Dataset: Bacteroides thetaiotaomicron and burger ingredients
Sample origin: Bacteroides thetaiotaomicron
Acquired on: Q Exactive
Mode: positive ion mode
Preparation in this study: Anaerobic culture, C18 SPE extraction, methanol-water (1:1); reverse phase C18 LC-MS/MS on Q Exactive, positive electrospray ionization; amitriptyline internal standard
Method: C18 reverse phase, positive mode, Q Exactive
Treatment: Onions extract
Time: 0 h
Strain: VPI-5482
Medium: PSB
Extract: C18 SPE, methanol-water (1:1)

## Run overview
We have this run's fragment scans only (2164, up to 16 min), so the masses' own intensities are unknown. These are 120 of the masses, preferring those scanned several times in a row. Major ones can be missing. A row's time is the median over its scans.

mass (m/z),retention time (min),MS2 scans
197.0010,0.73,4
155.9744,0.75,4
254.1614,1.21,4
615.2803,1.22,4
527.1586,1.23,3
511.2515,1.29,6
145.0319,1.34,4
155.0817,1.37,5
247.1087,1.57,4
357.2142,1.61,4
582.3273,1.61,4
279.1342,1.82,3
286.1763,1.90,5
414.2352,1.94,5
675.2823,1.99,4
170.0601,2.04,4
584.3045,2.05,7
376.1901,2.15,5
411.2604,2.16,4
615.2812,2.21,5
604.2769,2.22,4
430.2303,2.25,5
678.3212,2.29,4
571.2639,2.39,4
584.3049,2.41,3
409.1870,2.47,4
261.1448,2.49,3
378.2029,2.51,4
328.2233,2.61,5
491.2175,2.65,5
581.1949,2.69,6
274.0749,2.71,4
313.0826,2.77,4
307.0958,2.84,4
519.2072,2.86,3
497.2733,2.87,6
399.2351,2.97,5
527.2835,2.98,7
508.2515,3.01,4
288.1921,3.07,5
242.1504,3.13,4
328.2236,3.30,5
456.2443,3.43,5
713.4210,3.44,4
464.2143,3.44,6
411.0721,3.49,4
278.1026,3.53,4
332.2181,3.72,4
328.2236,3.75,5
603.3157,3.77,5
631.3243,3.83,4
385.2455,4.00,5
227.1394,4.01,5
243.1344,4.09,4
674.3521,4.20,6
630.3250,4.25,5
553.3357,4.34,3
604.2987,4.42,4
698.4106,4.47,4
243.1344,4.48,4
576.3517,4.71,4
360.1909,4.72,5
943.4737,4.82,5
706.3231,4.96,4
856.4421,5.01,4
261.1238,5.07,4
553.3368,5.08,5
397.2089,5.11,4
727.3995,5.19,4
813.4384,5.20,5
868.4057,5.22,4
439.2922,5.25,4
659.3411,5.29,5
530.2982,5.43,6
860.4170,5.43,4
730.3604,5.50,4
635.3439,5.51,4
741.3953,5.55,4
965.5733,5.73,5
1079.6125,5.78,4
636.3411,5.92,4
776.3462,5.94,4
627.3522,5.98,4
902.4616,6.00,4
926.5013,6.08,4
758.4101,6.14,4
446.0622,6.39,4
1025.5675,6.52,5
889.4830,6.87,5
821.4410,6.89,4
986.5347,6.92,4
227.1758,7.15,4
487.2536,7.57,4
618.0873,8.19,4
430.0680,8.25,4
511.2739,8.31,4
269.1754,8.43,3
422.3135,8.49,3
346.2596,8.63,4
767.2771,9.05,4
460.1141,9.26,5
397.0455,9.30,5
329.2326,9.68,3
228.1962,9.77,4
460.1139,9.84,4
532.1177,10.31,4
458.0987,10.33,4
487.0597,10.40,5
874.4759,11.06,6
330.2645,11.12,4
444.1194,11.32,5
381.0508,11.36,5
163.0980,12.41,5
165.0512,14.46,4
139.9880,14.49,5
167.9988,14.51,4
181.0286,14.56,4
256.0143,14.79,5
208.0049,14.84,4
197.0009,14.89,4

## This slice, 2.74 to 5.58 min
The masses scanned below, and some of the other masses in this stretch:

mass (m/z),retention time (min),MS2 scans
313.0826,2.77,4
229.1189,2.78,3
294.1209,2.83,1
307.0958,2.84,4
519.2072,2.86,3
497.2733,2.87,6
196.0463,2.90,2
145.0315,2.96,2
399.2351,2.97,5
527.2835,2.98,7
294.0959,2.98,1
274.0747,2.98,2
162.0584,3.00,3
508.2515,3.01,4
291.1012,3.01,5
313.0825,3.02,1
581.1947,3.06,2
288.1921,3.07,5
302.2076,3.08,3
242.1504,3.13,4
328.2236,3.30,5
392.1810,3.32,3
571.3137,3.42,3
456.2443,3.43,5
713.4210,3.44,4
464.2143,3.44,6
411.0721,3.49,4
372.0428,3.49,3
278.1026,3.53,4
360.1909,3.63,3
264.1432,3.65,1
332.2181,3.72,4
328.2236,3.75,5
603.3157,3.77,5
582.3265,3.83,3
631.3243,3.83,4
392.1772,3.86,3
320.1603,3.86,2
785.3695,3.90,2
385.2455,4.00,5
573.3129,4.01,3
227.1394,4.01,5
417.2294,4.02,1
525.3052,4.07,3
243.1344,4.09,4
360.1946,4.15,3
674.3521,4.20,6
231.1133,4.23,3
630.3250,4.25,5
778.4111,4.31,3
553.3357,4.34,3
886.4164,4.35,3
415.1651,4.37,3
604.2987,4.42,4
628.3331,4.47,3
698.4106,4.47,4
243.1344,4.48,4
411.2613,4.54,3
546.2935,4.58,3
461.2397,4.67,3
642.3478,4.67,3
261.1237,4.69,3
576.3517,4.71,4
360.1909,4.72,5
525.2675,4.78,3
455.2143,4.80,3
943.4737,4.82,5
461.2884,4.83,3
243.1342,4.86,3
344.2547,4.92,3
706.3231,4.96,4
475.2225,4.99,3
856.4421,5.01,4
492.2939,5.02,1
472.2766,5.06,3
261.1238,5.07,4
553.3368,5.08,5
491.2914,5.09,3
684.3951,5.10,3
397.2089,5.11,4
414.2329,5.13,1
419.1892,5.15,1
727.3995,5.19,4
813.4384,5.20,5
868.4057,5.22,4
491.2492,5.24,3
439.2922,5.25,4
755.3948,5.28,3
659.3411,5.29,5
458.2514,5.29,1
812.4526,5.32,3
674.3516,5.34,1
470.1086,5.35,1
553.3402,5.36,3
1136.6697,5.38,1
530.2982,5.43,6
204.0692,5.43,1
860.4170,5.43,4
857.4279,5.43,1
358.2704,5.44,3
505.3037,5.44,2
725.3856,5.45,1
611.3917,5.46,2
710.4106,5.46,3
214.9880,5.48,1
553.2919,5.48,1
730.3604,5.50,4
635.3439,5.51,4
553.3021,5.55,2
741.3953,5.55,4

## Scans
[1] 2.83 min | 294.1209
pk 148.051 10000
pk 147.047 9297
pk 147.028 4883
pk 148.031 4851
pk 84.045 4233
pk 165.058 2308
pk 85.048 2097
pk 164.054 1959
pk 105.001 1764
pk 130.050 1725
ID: Low-mass fragments fit 130.050 C5H8NO3+, 84.045 C4H6NO+. Possible markers: 84.045 (glutamate or glutamine fragment).

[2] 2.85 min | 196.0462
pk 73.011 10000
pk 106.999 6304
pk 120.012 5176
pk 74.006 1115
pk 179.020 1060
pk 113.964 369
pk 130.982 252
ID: Likely formula C6H13NO2S2 ([M+H]+, ion C6H14NO2S2+). Confidence 0.98. Class: Carboxylic acids and derivatives.
Fragment ions:
- 179.020 = C6H11O2S2+
- 120.012 = C3H6NO2S+
- 106.999 = C3H7S2+
- 74.006 = C2H4NS+
- 73.011 = C3H5S+
Ranked candidates for C6H13NO2S2 [M+H]+:
- CCCSSCC(N)C(=O)O 0.46
- 2-amino-3-(propan-2-yldisulfanyl)propanoic acid, CC(C)SSCC(N)C(=O)O 0.06
- other 0.48

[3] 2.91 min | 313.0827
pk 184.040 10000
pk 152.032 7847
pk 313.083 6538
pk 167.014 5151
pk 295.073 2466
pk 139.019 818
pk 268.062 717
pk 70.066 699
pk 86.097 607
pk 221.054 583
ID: [M+Na]+ of C11H18N2O5S, probably Glutamyl-S-allylcysteine, C=CCSCC(NC(=O)CCC(N)C(=O)O)C(=O)O. Confidence 0.85. Class: Carboxylic acids and derivatives.
Fragment ions:
- 313.083 = C11H18N2NaO5S+ (precursor)
- 295.073 = C11H16N2NaO4S+
- 268.062 = C10H15NNaO4S+
- 221.054 = C8H10N2NaO4+
- 184.040 = C6H11NNaO2S+
- 167.014 = C6H8NaO2S+
- 152.032 = C5H7NNaO3+
- 86.097 = C5H12N+
- 70.066 = C4H8N+
Ranked candidates for C11H18N2O5S [M+Na]+:
- Glutamyl-S-allylcysteine, C=CCSCC(NC(=O)CCC(N)C(=O)O)C(=O)O 0.85
- other 0.15

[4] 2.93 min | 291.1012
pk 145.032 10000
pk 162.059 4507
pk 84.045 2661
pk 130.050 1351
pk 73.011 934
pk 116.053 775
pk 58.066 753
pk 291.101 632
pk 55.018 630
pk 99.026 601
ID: The ion is C11H19N2O5S+. Confidence 1.00.
Fragment ions:
- 291.101 = C11H19N2O5S+ (precursor)
- 162.059 = C6H12NO2S+
- 145.032 = C6H9O2S+
- 130.050 = C5H8NO3+
- 116.053 = C5H10NS+
- 99.026 = C5H7S+
- 84.045 = C4H6NO+
- 73.011 = C3H5S+
- 58.066 = C3H8N+
- 55.018 = C3H3O+

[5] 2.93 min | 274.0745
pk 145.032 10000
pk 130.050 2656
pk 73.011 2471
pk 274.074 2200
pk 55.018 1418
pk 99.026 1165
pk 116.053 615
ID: The ion is C11H16NO5S+. Confidence 0.99. Class: Carboxylic acids and derivatives.
Fragment ions:
- 274.074 = C11H16NO5S+ (precursor)
- 145.032 = C6H9O2S+
- 130.050 = C5H8NO3+
- 116.053 = C5H10NS+
- 99.026 = C5H7S+
- 73.011 = C3H5S+
- 55.018 = C3H3O+

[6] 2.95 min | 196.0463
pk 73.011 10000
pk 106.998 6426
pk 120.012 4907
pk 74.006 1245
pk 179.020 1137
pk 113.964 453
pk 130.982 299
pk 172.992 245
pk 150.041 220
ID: Likely formula C6H13NO2S2 ([M+H]+, ion C6H14NO2S2+). Confidence 0.98. Class: Carboxylic acids and derivatives.
Fragment ions:
- 179.020 = C6H11O2S2+
- 120.012 = C3H6NO2S+
- 106.998 = C3H7S2+
- 74.006 = C2H4NS+
- 73.011 = C3H5S+
Ranked candidates for C6H13NO2S2 [M+H]+:
- CCCSSCC(N)C(=O)O 0.46
- 2-amino-3-(propan-2-yldisulfanyl)propanoic acid, CC(C)SSCC(N)C(=O)O 0.06
- other 0.48

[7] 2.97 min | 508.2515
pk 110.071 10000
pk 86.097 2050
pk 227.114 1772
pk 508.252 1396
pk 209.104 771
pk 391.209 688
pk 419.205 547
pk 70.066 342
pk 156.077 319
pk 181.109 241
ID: Likely formula C22H33N7O7 ([M+H]+, ion C22H34N7O7+). Confidence 0.96. Class: Polypeptides.
Fragment ions:
- 508.252 = C22H34N7O7+ (precursor)
- 419.205 = C19H27N6O5+
- 391.209 = C18H27N6O4+
- 227.114 = C9H15N4O3+
- 209.104 = C9H13N4O2+
- 110.071 = C5H8N3+
- 86.097 = C5H12N+
Ranked candidates for C22H33N7O7 [M+H]+:
- CCC(C)C(NC(=O)CNC(=O)C1CCC(=O)N1)C(=O)NC(Cc1cnc[nH]1)C(=O)NC(C)C(=O)O (in silico) 0.21
- other 0.79

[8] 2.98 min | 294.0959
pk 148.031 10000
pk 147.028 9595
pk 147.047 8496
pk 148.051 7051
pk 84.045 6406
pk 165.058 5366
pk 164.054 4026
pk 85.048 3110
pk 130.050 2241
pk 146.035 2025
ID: Low-mass fragments fit 130.050 C5H8NO3+, 84.045 C4H6NO+. Possible markers: 84.045 (glutamate or glutamine fragment).

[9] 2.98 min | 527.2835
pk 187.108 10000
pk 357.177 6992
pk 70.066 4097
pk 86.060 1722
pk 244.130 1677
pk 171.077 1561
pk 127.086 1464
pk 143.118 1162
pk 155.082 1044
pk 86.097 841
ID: Likely formula C23H38N6O8 ([M+H]+, ion C23H39N6O8+). Confidence 0.96.
Fragment ions:
- 357.177 = C15H25N4O6+
- 244.130 = C10H18N3O4+
- 187.108 = C8H15N2O3+
- 171.077 = C7H11N2O3+
- 155.082 = C7H11N2O2+
- 143.118 = C7H15N2O+
- 127.086 = C6H11N2O+
- 86.097 = C5H12N+
- 86.060 = C4H8NO+
- 70.066 = C4H8N+
Ranked candidates for C23H38N6O8 [M+H]+:
- CC(C)CC(NC(=O)CN)C(=O)N1CC(O)CC1C(=O)NCC(=O)N1CCCC1C(=O)NC(C)C(=O)O (in silico) 0.08
- CCC(C)C(NC(=O)CN)C(=O)N1CC(O)CC1C(=O)NCC(=O)N1CCCC1C(=O)NC(C)C(=O)O (in silico) 0.04
- other 0.88

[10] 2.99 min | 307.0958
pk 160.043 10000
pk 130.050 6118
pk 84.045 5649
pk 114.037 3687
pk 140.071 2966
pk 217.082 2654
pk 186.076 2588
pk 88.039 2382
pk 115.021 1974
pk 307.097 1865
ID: Formula only (level 4): C11H18N2O6S, [M+H]+.
Fragment ions:
- 307.097 = C11H19N2O6S+ (precursor)
- 217.082 = C8H13N2O5+
- 186.076 = C8H12NO4+
- 160.043 = C6H10NO2S+
- 140.071 = C7H10NO2+
- 130.050 = C5H8NO3+
- 115.021 = C5H7OS+
- 114.037 = C5H8NS+
- 88.039 = C3H6NO2+
- 84.045 = C4H6NO+

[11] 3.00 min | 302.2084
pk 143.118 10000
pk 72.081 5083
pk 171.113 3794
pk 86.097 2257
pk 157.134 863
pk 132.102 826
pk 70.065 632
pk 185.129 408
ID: Likely formula C14H27N3O4 ([M+H]+, ion C14H28N3O4+). Confidence 1.00.
Fragment ions:
- 185.129 = C9H17N2O2+
- 171.113 = C8H15N2O2+
- 157.134 = C8H17N2O+
- 143.118 = C7H15N2O+
- 132.102 = C6H14NO2+
- 86.097 = C5H12N+
- 72.081 = C4H10N+
- 70.065 = C4H8N+
Ranked candidates for C14H27N3O4 [M+H]+:
- Ala-Val-Ile, CCC(C)C(NC(=O)C(NC(=O)C(C)N)C(C)C)C(=O)O 0.18
- Ala-Val-Leu, CC(C)CC(NC(=O)C(NC(=O)C(C)N)C(C)C)C(=O)O 0.12
- other 0.70

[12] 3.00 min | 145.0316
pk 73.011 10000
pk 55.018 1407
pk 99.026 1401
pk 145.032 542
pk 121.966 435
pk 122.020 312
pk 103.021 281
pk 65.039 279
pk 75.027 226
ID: The ion is C6H9O2S+. Confidence 0.99.
Fragment ions:
- 145.032 = C6H9O2S+ (precursor)
- 99.026 = C5H7S+
- 73.011 = C3H5S+
- 55.018 = C3H3O+
Ranked candidates for C6H8O2S [M+H]+:
- O=C1CCSCCC1=O (in silico) 0.06
- prop-2-enylsulfanyl prop-2-enoate, C=CCSOC(=O)C=C 0.05
- other 0.89

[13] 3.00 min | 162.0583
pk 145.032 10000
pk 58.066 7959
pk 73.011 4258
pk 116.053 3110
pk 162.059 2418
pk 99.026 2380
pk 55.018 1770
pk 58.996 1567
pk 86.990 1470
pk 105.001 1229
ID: The ion is C6H12NO2S+. Confidence 1.00. Class: Carboxylic acids and derivatives.
Fragment ions:
- 162.059 = C6H12NO2S+ (precursor)
- 145.032 = C6H9O2S+
- 116.053 = C5H10NS+
- 105.001 = C3H5O2S+
- 99.026 = C5H7S+
- 86.990 = C3H3OS+
- 73.011 = C3H5S+
- 58.996 = C2H3S+
- 58.066 = C3H8N+
- 55.018 = C3H3O+

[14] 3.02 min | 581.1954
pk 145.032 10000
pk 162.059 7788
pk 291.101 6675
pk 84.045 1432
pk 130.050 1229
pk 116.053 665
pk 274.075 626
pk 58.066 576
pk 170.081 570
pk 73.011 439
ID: The ion is C22H37N4O10S2+. Confidence 0.95. Class: Carboxylic acids and derivatives.
Fragment ions:
- 274.075 = C11H16NO5S+
- 170.081 = C8H12NO3+
- 162.059 = C6H12NO2S+
- 145.032 = C6H9O2S+
- 130.050 = C5H8NO3+
- 116.053 = C5H10NS+
- 84.045 = C4H6NO+
- 73.011 = C3H5S+
- 58.066 = C3H8N+

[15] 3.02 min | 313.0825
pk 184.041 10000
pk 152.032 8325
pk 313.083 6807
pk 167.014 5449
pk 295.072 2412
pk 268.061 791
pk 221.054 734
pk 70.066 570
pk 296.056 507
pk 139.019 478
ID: [M+Na]+ of C11H18N2O5S, probably Glutamyl-S-allylcysteine, C=CCSCC(NC(=O)CCC(N)C(=O)O)C(=O)O. Confidence 0.85. Class: Carboxylic acids and derivatives.
Fragment ions:
- 313.083 = C11H18N2NaO5S+ (precursor)
- 296.056 = C11H15NNaO5S+
- 295.072 = C11H16N2NaO4S+
- 268.061 = C10H15NNaO4S+
- 221.054 = C8H10N2NaO4+
- 184.041 = C6H11NNaO2S+
- 152.032 = C5H7NNaO3+
- 70.066 = C4H8N+
Ranked candidates for C11H18N2O5S [M+Na]+:
- Glutamyl-S-allylcysteine, C=CCSCC(NC(=O)CCC(N)C(=O)O)C(=O)O 0.85
- other 0.15

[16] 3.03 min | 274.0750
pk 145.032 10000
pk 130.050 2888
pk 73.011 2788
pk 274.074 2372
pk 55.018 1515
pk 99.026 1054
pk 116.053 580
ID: The ion is C11H16NO5S+. Confidence 0.99. Class: Carboxylic acids and derivatives.
Fragment ions:
- 274.074 = C11H16NO5S+ (precursor)
- 145.032 = C6H9O2S+
- 130.050 = C5H8NO3+
- 116.053 = C5H10NS+
- 99.026 = C5H7S+
- 73.011 = C3H5S+
- 55.018 = C3H3O+
Ranked candidates for C11H15NO5S [M+H]+:
- C=CCSCC(NC(=O)C1CCC(=O)O1)C(=O)O (in silico) 0.13
- C=CCSCC(NC(=O)CCC(=O)C=O)C(=O)O (in silico) 0.03
- other 0.84

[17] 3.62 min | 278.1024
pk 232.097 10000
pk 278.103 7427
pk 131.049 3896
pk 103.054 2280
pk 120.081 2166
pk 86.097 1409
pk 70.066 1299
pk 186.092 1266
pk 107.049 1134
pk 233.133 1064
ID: Likely formula C14H15NO5 ([M+H]+, ion C14H16NO5+). Confidence 0.85. Class: Carboxylic acids and derivatives.
Fragment ions:
- 278.103 = C14H16NO5+ (precursor)
- 232.097 = C13H14NO3+
- 186.092 = C12H12NO+
- 131.049 = C9H7O+
- 120.081 = C8H10N+
- 107.049 = C7H7O+
- 103.054 = C8H7+
- 70.066 = C4H8N+
Ranked candidates:
- O=C(O)C1CCC(=O)N1C(Cc1ccccc1)C(=O)O as [M+H]+ (in silico) 0.17
- 2-[[(1R)-1-carboxy-2-phenylethyl]amino]pentanedioic acid, O=C(O)CCC(NC(Cc1ccccc1)C(=O)O)C(=O)O as [M+H-H2O]+ 0.07
- O=C(O)C1CC(=O)N(C(Cc2ccccc2)C(=O)O)C1 as [M+H]+ 0.05
- CC(=CC(=O)O)C(=O)NC(Cc1ccccc1)C(=O)O as [M+H]+ 0.04
- other 0.67

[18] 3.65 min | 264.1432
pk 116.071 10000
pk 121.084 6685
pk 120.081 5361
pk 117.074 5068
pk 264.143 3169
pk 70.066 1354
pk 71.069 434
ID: Low-mass fragments fit 120.081 C8H10N+, 116.071 C5H10NO2+, 70.066 C4H8N+. Possible markers: 120.081 (phenylalanine immonium).

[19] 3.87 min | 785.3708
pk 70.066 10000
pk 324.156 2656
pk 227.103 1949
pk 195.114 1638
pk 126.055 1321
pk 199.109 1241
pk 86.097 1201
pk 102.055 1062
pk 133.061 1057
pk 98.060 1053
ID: Likely formula C33H52N8O14 ([M+H]+, ion C33H53N8O14+). Confidence 0.97. Class: Polypeptides.
Fragment ions:
- 199.109 = C9H15N2O3+
- 195.114 = C10H15N2O2+
- 133.061 = C4H9N2O3+
- 126.055 = C6H8NO2+
- 102.055 = C4H8NO2+
- 98.060 = C5H8NO+
- 86.097 = C5H12N+
- 70.066 = C4H8N+
Ranked candidates for C33H52N8O14 [M+H]+:
- CC(C)CC(NC(=O)C(CCC(=O)O)NC(=O)C1CCCN1C(=O)C1CCCN1C(=O)C(CO)NC(=O)C(N)CCC(=O)O)C(=O)NC(CC(N)=O)C(=O)O (in silico) 0.10
- CCC(C)C(NC(=O)C(CCC(=O)O)NC(=O)C1CCCN1C(=O)C1CCCN1C(=O)C(CO)NC(=O)C(N)CCC(=O)O)C(=O)NC(CC(N)=O)C(=O)O (in silico) 0.04
- other 0.86

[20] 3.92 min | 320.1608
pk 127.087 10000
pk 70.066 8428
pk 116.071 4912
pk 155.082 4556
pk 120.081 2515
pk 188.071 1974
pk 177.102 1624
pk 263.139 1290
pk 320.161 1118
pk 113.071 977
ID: The ion is C16H22N3O4+. Confidence 1.00. Class: Carboxylic acids and derivatives.
Fragment ions:
- 320.161 = C16H22N3O4+ (precursor)
- 263.139 = C14H19N2O3+
- 188.071 = C11H10NO2+
- 177.102 = C10H13N2O+
- 155.082 = C7H11N2O2+
- 127.087 = C6H11N2O+
- 120.081 = C8H10N+
- 116.071 = C5H10NO2+
- 113.071 = C5H9N2O+
- 70.066 = C4H8N+

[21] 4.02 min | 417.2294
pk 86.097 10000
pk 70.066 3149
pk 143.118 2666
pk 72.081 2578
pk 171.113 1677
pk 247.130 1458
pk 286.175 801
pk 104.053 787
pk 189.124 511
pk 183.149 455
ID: Low-mass fragments fit 171.113 C8H15N2O2+, 143.118 C7H15N2O+, 86.097 C5H12N+, 72.081 C4H10N+, 70.066 C4H8N+. Possible markers: 86.097 (leucine or isoleucine immonium), 70.066 (proline immonium).

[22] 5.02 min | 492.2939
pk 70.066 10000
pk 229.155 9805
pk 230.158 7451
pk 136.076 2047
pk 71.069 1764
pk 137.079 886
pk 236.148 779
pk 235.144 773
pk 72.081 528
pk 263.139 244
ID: Low-mass fragments fit 136.076 C8H10NO+, 72.081 C4H10N+, 70.066 C4H8N+. Possible markers: 136.076 (tyrosine immonium), 70.066 (proline immonium).

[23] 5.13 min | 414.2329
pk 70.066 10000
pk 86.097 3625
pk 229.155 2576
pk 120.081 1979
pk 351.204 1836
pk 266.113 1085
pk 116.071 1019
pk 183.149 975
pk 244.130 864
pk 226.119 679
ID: Low-mass fragments fit 120.081 C8H10N+, 116.071 C5H10NO2+, 86.097 C5H12N+, 70.066 C4H8N+. Possible markers: 120.081 (phenylalanine immonium), 86.097 (leucine or isoleucine immonium), 70.066 (proline immonium).

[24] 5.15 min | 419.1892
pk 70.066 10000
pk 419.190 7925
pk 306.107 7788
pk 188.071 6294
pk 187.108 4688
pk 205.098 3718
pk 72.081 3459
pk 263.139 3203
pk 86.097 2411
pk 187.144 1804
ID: Likely formula C18H28N4O6 ([M+Na]+, ion C18H28N4NaO6+). Another ion of the same compound would help confirm this. Confidence 0.76.
Fragment ions:
- 419.190 = C18H28N4NaO6+ (precursor)
- 306.107 = C12H17N3NaO5+
- 263.139 = C14H19N2O3+
- 205.098 = C11H13N2O2+
- 188.071 = C11H10NO2+
- 187.144 = C9H19N2O2+
- 187.108 = C8H15N2O3+
- 86.097 = C5H12N+
- 72.081 = C4H10N+
- 70.066 = C4H8N+

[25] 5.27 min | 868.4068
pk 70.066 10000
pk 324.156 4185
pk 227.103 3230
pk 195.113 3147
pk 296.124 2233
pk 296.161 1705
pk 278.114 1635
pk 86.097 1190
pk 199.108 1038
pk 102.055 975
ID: Likely formula C37H57N9O15 ([M+H]+, ion C37H58N9O15+). Confidence 0.87. Class: Polypeptides.
Fragment ions:
- 324.156 = C15H22N3O5+
- 296.161 = C14H22N3O4+
- 296.124 = C13H18N3O5+
- 278.114 = C13H16N3O4+
- 227.103 = C10H15N2O4+
- 199.108 = C9H15N2O3+
- 195.113 = C10H15N2O2+
- 102.055 = C4H8NO2+
- 86.097 = C5H12N+
- 70.066 = C4H8N+

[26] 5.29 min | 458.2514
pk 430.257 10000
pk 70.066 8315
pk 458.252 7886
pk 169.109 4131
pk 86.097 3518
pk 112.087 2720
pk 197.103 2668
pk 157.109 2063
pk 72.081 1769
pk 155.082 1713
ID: Ion formula probably C22H32N7O4+. Confidence 0.80.
Fragment ions:
- 458.252 = C22H32N7O4+ (precursor)
- 430.257 = C21H32N7O3+
- 197.103 = C8H13N4O2+
- 169.109 = C7H13N4O+
- 157.109 = C6H13N4O+
- 155.082 = C7H11N2O2+
- 112.087 = C5H10N3+
- 86.097 = C5H12N+
- 72.081 = C4H10N+
- 70.066 = C4H8N+
Ranked candidates for C22H31N7O4 [M+H]+:
- N=C(N)NCCCC1NC(=O)CNC(=O)C2CCCN2C(=O)C(Cc2ccccc2)NC1=O (in silico) 0.08
- N=C(N)NCCCC1NC(=O)C(Cc2ccccc2)NC(=O)C2CCCN2C(=O)CNC1=O (in silico) 0.04
- other 0.88

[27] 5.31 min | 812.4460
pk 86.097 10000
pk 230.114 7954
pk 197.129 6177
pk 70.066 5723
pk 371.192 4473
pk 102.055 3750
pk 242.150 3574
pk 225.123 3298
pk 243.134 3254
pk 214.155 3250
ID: Low-mass fragments fit 102.055 C4H8NO2+, 86.097 C5H12N+, 70.066 C4H8N+. Possible markers: 86.097 (leucine or isoleucine immonium), 70.066 (proline immonium).

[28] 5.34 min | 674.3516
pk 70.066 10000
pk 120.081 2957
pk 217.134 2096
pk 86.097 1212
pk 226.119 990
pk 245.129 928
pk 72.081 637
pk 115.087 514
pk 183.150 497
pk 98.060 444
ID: Tentatively CC(C)C(NC(=O)C(CO)NC(=O)C(CCC(N)=O)NC(=O)C1CCCN1C(=O)C1CCCN1C(=O)C(N)Cc1ccccc1)C(=O)O or a related isomer (C32H47N7O9, [M+H]+). Confidence 0.69. Class: Polypeptides.
Fragment ions:
- 245.129 = C14H17N2O2+
- 226.119 = C10H16N3O3+
- 217.134 = C13H17N2O+
- 183.150 = C10H19N2O+
- 120.081 = C8H10N+
- 115.087 = C5H11N2O+
- 98.060 = C5H8NO+
- 86.097 = C5H12N+
- 72.081 = C4H10N+
- 70.066 = C4H8N+

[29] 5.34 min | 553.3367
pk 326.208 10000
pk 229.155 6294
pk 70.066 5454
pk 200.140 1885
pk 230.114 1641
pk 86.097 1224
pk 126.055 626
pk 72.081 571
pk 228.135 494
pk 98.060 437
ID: Tentatively CCC(C)C(NC(=O)C(N)CC(N)=O)C(=O)N1CCCC1C(=O)N1CCCC1C(=O)NC(CC(C)C)C(=O)O or a related isomer (C26H44N6O7, [M+H]+). This scan alone may not settle the call. Confidence 0.52.
Fragment ions:
- 326.208 = C16H28N3O4+
- 230.114 = C9H16N3O4+
- 229.155 = C11H21N2O3+
- 228.135 = C10H18N3O3+
- 200.140 = C9H18N3O2+
- 126.055 = C6H8NO2+
- 98.060 = C5H8NO+
- 86.097 = C5H12N+
- 72.081 = C4H10N+
- 70.066 = C4H8N+
Ranked candidates for C26H44N6O7 [M+H]+:
- CCC(C)C(NC(=O)C(N)CC(N)=O)C(=O)N1CCCC1C(=O)N1CCCC1C(=O)NC(CC(C)C)C(=O)O 0.28
- CCC(C)C(NC(=O)C1CCCN1C(=O)C1CCCN1C(=O)C(NC(=O)C(N)CC(N)=O)C(C)CC)C(=O)O (in silico) 0.08
- other 0.64

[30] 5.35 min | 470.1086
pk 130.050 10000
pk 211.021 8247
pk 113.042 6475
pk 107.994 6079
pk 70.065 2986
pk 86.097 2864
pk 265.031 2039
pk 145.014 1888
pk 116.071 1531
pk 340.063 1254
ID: Low-mass fragments fit 130.050 C5H8NO3+, 116.071 C5H10NO2+, 86.097 C5H12N+, 70.065 C4H8N+. Possible markers: 86.097 (leucine or isoleucine immonium), 70.065 (proline immonium).

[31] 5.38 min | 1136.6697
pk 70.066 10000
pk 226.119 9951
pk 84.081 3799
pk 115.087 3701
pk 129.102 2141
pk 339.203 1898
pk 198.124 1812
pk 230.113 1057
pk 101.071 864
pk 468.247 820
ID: Low-mass fragments fit 129.102 C6H13N2O+, 115.087 C5H11N2O+, 101.071 C4H9N2O+, 84.081 C5H10N+, 70.066 C4H8N+. Possible markers: 84.081 (lysine or pipecolate immonium), 70.066 (proline immonium).

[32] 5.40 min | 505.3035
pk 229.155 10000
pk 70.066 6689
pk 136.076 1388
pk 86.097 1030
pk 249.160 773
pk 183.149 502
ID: Tentatively CCC(C)C(NC(=O)C1CCCN1C(=O)C(NC(=O)C(N)Cc1ccc(O)cc1)C(C)CC)C(=O)O or a related isomer (C26H40N4O6, [M+H]+). Confidence 0.53.
Fragment ions:
- 249.160 = C14H21N2O2+
- 229.155 = C11H21N2O3+
- 183.149 = C10H19N2O+
- 136.076 = C8H10NO+
- 86.097 = C5H12N+
- 70.066 = C4H8N+

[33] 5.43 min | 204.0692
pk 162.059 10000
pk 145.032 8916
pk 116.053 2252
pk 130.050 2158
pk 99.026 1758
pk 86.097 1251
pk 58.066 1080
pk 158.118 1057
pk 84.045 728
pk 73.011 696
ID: The ion is C8H14NO3S+. Confidence 1.00.
Fragment ions:
- 162.059 = C6H12NO2S+
- 145.032 = C6H9O2S+
- 130.050 = C5H8NO3+
- 116.053 = C5H10NS+
- 99.026 = C5H7S+
- 86.097 = C5H12N+
- 84.045 = C4H6NO+
- 73.011 = C3H5S+
- 58.066 = C3H8N+

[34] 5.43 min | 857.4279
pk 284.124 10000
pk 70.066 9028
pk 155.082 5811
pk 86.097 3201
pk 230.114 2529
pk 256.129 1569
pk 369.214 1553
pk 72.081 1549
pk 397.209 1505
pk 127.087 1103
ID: Low-mass fragments fit 155.082 C7H11N2O2+, 127.087 C6H11N2O+, 86.097 C5H12N+, 72.081 C4H10N+, 70.066 C4H8N+. Possible markers: 86.097 (leucine or isoleucine immonium), 70.066 (proline immonium).

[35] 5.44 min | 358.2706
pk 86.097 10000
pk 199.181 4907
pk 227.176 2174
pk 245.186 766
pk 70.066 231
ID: Likely formula C18H35N3O4 ([M+H]+, ion C18H36N3O4+). Confidence 0.99.
Fragment ions:
- 245.186 = C12H25N2O3+
- 227.176 = C12H23N2O2+
- 199.181 = C11H23N2O+
- 86.097 = C5H12N+
Ranked candidates for C18H35N3O4 [M+H]+:
- Leu-leu-leu, CC(C)CC(N)C(=O)NC(CC(C)C)C(=O)NC(CC(C)C)C(=O)O 0.15
- Ile-Ile-Ile, CCC(C)C(N)C(=O)NC(C(=O)NC(C(=O)O)C(C)CC)C(C)CC 0.04
- other 0.81

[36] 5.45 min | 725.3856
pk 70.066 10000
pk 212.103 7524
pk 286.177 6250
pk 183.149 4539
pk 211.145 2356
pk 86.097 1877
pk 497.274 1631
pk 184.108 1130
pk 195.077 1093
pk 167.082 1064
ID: Ion formula probably C32H53N8O11+. Confidence 0.79.
Fragment ions:
- 286.177 = C13H24N3O4+
- 212.103 = C9H14N3O3+
- 211.145 = C11H19N2O2+
- 195.077 = C9H11N2O3+
- 184.108 = C8H14N3O2+
- 183.149 = C10H19N2O+
- 167.082 = C8H11N2O2+
- 86.097 = C5H12N+
- 70.066 = C4H8N+

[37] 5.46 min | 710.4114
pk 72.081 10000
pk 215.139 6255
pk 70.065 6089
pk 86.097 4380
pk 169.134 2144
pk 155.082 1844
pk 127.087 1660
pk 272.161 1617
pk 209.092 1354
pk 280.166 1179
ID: [M+H]+ of C33H55N7O10; probably CC(C)CC(NC(=O)C(NC(=O)C1CCCN1C(=O)C(N)CCC(=O)O)C(C)C)C(=O)NCC(=O)N1CCCC1C(=O)NC(C(=O)O)C(C)C or a near isomer. Confidence 0.74.
Fragment ions:
- 280.166 = C14H22N3O3+
- 272.161 = C12H22N3O4+
- 215.139 = C10H19N2O3+
- 209.092 = C10H13N2O3+
- 169.134 = C9H17N2O+
- 155.082 = C7H11N2O2+
- 127.087 = C6H11N2O+
- 86.097 = C5H12N+
- 72.081 = C4H10N+
- 70.065 = C4H8N+

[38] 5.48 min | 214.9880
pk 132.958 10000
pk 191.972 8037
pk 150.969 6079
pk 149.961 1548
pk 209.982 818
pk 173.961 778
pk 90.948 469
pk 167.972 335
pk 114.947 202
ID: Likely inorganic or metal-containing ion. Confidence 0.80.

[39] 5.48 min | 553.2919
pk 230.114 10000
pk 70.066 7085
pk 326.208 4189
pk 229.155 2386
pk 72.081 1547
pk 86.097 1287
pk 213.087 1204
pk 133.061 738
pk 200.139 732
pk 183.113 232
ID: Low-mass fragments fit 86.097 C5H12N+, 72.081 C4H10N+, 70.066 C4H8N+. Possible markers: 70.066 (proline immonium).

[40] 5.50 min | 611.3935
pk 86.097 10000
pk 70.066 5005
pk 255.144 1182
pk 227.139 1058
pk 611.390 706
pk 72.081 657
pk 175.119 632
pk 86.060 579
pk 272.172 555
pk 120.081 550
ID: Low-mass fragments fit 120.081 C8H10N+, 86.097 C5H12N+, 86.060 C4H8NO+, 72.081 C4H10N+, 70.066 C4H8N+. Possible markers: 86.097 (leucine or isoleucine immonium), 70.066 (proline immonium).

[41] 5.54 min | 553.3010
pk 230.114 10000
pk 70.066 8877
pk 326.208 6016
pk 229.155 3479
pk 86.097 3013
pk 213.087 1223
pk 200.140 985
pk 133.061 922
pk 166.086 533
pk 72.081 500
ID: Low-mass fragments fit 86.097 C5H12N+, 70.066 C4H8N+. Possible markers: 86.097 (leucine or isoleucine immonium), 70.066 (proline immonium).

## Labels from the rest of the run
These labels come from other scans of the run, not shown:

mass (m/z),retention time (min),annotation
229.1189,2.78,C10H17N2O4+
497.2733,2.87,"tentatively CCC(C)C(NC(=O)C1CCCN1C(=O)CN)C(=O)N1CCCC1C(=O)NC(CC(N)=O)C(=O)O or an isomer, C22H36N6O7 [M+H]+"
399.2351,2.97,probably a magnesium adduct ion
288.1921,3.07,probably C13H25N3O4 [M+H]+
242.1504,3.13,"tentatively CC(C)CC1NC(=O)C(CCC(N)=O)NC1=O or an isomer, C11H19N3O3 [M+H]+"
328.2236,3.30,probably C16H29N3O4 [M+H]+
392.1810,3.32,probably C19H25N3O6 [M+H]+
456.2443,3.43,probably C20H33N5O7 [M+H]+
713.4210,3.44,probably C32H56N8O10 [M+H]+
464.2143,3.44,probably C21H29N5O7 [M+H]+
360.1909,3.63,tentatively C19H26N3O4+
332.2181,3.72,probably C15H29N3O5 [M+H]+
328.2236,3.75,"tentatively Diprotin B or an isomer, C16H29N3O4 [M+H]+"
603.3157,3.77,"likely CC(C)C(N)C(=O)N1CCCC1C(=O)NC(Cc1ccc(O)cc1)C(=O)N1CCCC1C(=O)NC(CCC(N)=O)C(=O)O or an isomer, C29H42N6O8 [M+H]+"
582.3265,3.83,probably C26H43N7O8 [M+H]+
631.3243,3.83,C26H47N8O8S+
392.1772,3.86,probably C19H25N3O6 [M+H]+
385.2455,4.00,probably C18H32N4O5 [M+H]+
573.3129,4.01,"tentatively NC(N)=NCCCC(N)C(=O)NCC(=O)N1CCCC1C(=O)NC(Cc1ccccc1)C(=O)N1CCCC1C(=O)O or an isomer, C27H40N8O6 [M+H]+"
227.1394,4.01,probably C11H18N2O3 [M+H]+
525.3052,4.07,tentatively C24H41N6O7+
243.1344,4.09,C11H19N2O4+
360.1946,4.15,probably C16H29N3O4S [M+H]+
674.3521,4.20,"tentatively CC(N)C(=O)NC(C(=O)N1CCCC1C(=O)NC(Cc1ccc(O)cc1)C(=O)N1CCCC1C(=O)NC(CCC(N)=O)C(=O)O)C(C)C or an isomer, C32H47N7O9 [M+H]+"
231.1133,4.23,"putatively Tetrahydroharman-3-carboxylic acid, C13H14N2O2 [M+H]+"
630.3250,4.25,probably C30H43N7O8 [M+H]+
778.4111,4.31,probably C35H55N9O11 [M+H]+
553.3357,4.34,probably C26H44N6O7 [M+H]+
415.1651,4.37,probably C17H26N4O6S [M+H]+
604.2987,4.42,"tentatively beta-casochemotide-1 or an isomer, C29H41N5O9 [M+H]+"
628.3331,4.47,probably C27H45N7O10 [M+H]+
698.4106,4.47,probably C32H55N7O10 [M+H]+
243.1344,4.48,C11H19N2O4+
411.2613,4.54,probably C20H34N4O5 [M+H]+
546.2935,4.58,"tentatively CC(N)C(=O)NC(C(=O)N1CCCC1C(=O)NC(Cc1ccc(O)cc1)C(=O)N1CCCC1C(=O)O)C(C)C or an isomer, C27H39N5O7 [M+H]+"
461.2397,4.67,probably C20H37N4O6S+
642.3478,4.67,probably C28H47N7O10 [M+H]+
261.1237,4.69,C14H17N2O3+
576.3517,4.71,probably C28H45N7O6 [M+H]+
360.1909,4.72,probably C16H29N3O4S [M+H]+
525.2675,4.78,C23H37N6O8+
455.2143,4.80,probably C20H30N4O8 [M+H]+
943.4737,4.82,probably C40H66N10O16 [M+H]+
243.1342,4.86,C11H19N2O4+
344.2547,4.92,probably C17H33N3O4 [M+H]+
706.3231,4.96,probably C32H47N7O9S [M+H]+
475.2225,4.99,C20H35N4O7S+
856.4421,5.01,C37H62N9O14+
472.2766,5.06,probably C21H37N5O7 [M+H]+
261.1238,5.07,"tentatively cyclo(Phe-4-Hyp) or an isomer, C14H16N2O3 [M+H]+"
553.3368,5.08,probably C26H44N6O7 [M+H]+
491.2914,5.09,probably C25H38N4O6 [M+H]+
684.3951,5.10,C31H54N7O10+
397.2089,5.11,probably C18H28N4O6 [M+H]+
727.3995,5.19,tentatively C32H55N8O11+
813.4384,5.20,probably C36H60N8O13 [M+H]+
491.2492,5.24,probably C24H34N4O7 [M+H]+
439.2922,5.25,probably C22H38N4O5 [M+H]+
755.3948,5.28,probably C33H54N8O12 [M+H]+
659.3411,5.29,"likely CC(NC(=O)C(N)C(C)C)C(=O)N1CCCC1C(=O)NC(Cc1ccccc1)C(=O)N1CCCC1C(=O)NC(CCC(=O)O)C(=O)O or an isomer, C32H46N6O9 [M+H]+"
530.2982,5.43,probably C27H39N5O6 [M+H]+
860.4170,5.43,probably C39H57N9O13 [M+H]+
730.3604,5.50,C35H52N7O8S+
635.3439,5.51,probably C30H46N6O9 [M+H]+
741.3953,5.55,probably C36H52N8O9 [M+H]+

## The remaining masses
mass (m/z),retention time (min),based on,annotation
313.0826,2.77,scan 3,"likely Glutamyl-S-allylcysteine, C11H18N2O5S [M+Na]+"
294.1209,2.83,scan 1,no label
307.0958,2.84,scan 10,probably C11H18N2O6S [M+H]+
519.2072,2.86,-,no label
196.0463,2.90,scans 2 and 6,probably C6H13NO2S2 [M+H]+
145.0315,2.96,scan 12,C6H9O2S+
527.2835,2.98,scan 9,probably C23H38N6O8 [M+H]+
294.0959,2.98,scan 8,no label
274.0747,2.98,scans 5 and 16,C11H16NO5S+
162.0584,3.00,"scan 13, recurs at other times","C6H12NO2S+ (perhaps background, or a peak's tail)"
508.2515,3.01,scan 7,probably C22H33N7O7 [M+H]+
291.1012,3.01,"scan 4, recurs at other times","C11H19N2O5S+ (perhaps background, or a peak's tail)"
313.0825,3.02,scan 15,"likely Glutamyl-S-allylcysteine, C11H18N2O5S [M+Na]+"
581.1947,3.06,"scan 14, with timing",probably [2M+H]+ of the molecule that gives 313.0825 (likely Glutamyl-S-allylcysteine)
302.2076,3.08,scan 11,probably C14H27N3O4 [M+H]+
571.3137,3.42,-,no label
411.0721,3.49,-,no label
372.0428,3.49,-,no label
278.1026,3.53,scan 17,probably C14H15NO5 [M+H]+
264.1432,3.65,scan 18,no label
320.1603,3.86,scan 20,C16H22N3O4+
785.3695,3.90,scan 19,probably C33H52N8O14 [M+H]+
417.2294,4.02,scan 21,no label
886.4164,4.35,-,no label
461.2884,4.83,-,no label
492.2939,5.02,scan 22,no label
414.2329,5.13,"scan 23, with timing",probably [M+NH4]+ of the molecule that gives 419.1892 (C18H28N4O6)
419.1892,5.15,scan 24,probably C18H28N4O6 [M+Na]+
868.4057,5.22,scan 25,probably C37H57N9O15 [M+H]+
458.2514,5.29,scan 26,tentatively C22H32N7O4+
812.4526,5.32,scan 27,no label
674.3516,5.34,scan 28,"tentatively CC(C)C(NC(=O)C(CO)NC(=O)C(CCC(N)=O)NC(=O)C1CCCN1C(=O)C1CCCN1C(=O)C(N)Cc1ccccc1)C(=O)O or an isomer, C32H47N7O9 [M+H]+"
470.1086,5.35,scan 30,no label
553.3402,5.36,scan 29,"tentatively CCC(C)C(NC(=O)C(N)CC(N)=O)C(=O)N1CCCC1C(=O)N1CCCC1C(=O)NC(CC(C)C)C(=O)O or an isomer, C26H44N6O7 [M+H]+"
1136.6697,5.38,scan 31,no label
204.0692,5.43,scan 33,C8H14NO3S+
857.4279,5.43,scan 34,no label
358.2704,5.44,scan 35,probably C18H35N3O4 [M+H]+
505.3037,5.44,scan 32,"tentatively CCC(C)C(NC(=O)C1CCCN1C(=O)C(NC(=O)C(N)Cc1ccc(O)cc1)C(C)CC)C(=O)O or an isomer, C26H40N4O6 [M+H]+"
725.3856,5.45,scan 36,tentatively C32H53N8O11+
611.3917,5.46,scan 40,no label
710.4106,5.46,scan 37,"likely CC(C)CC(NC(=O)C(NC(=O)C1CCCN1C(=O)C(N)CCC(=O)O)C(C)C)C(=O)NCC(=O)N1CCCC1C(=O)NC(C(=O)O)C(C)C or an isomer, C33H55N7O10 [M+H]+"
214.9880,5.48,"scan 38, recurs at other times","probably an inorganic or metal-containing ion (perhaps background, or a peak's tail)"
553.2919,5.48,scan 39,no label
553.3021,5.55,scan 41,no label

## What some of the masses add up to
- At 3.02 min, 2 masses probably come from one molecule, likely Glutamyl-S-allylcysteine (C11H18N2O5S): 313.0825 [M+Na]+ and 581.1947 [2M+H]+.
- At 5.15 min, 2 masses probably come from one molecule, C18H28N4O6: 419.1892 [M+Na]+ and 414.2329 [M+NH4]+.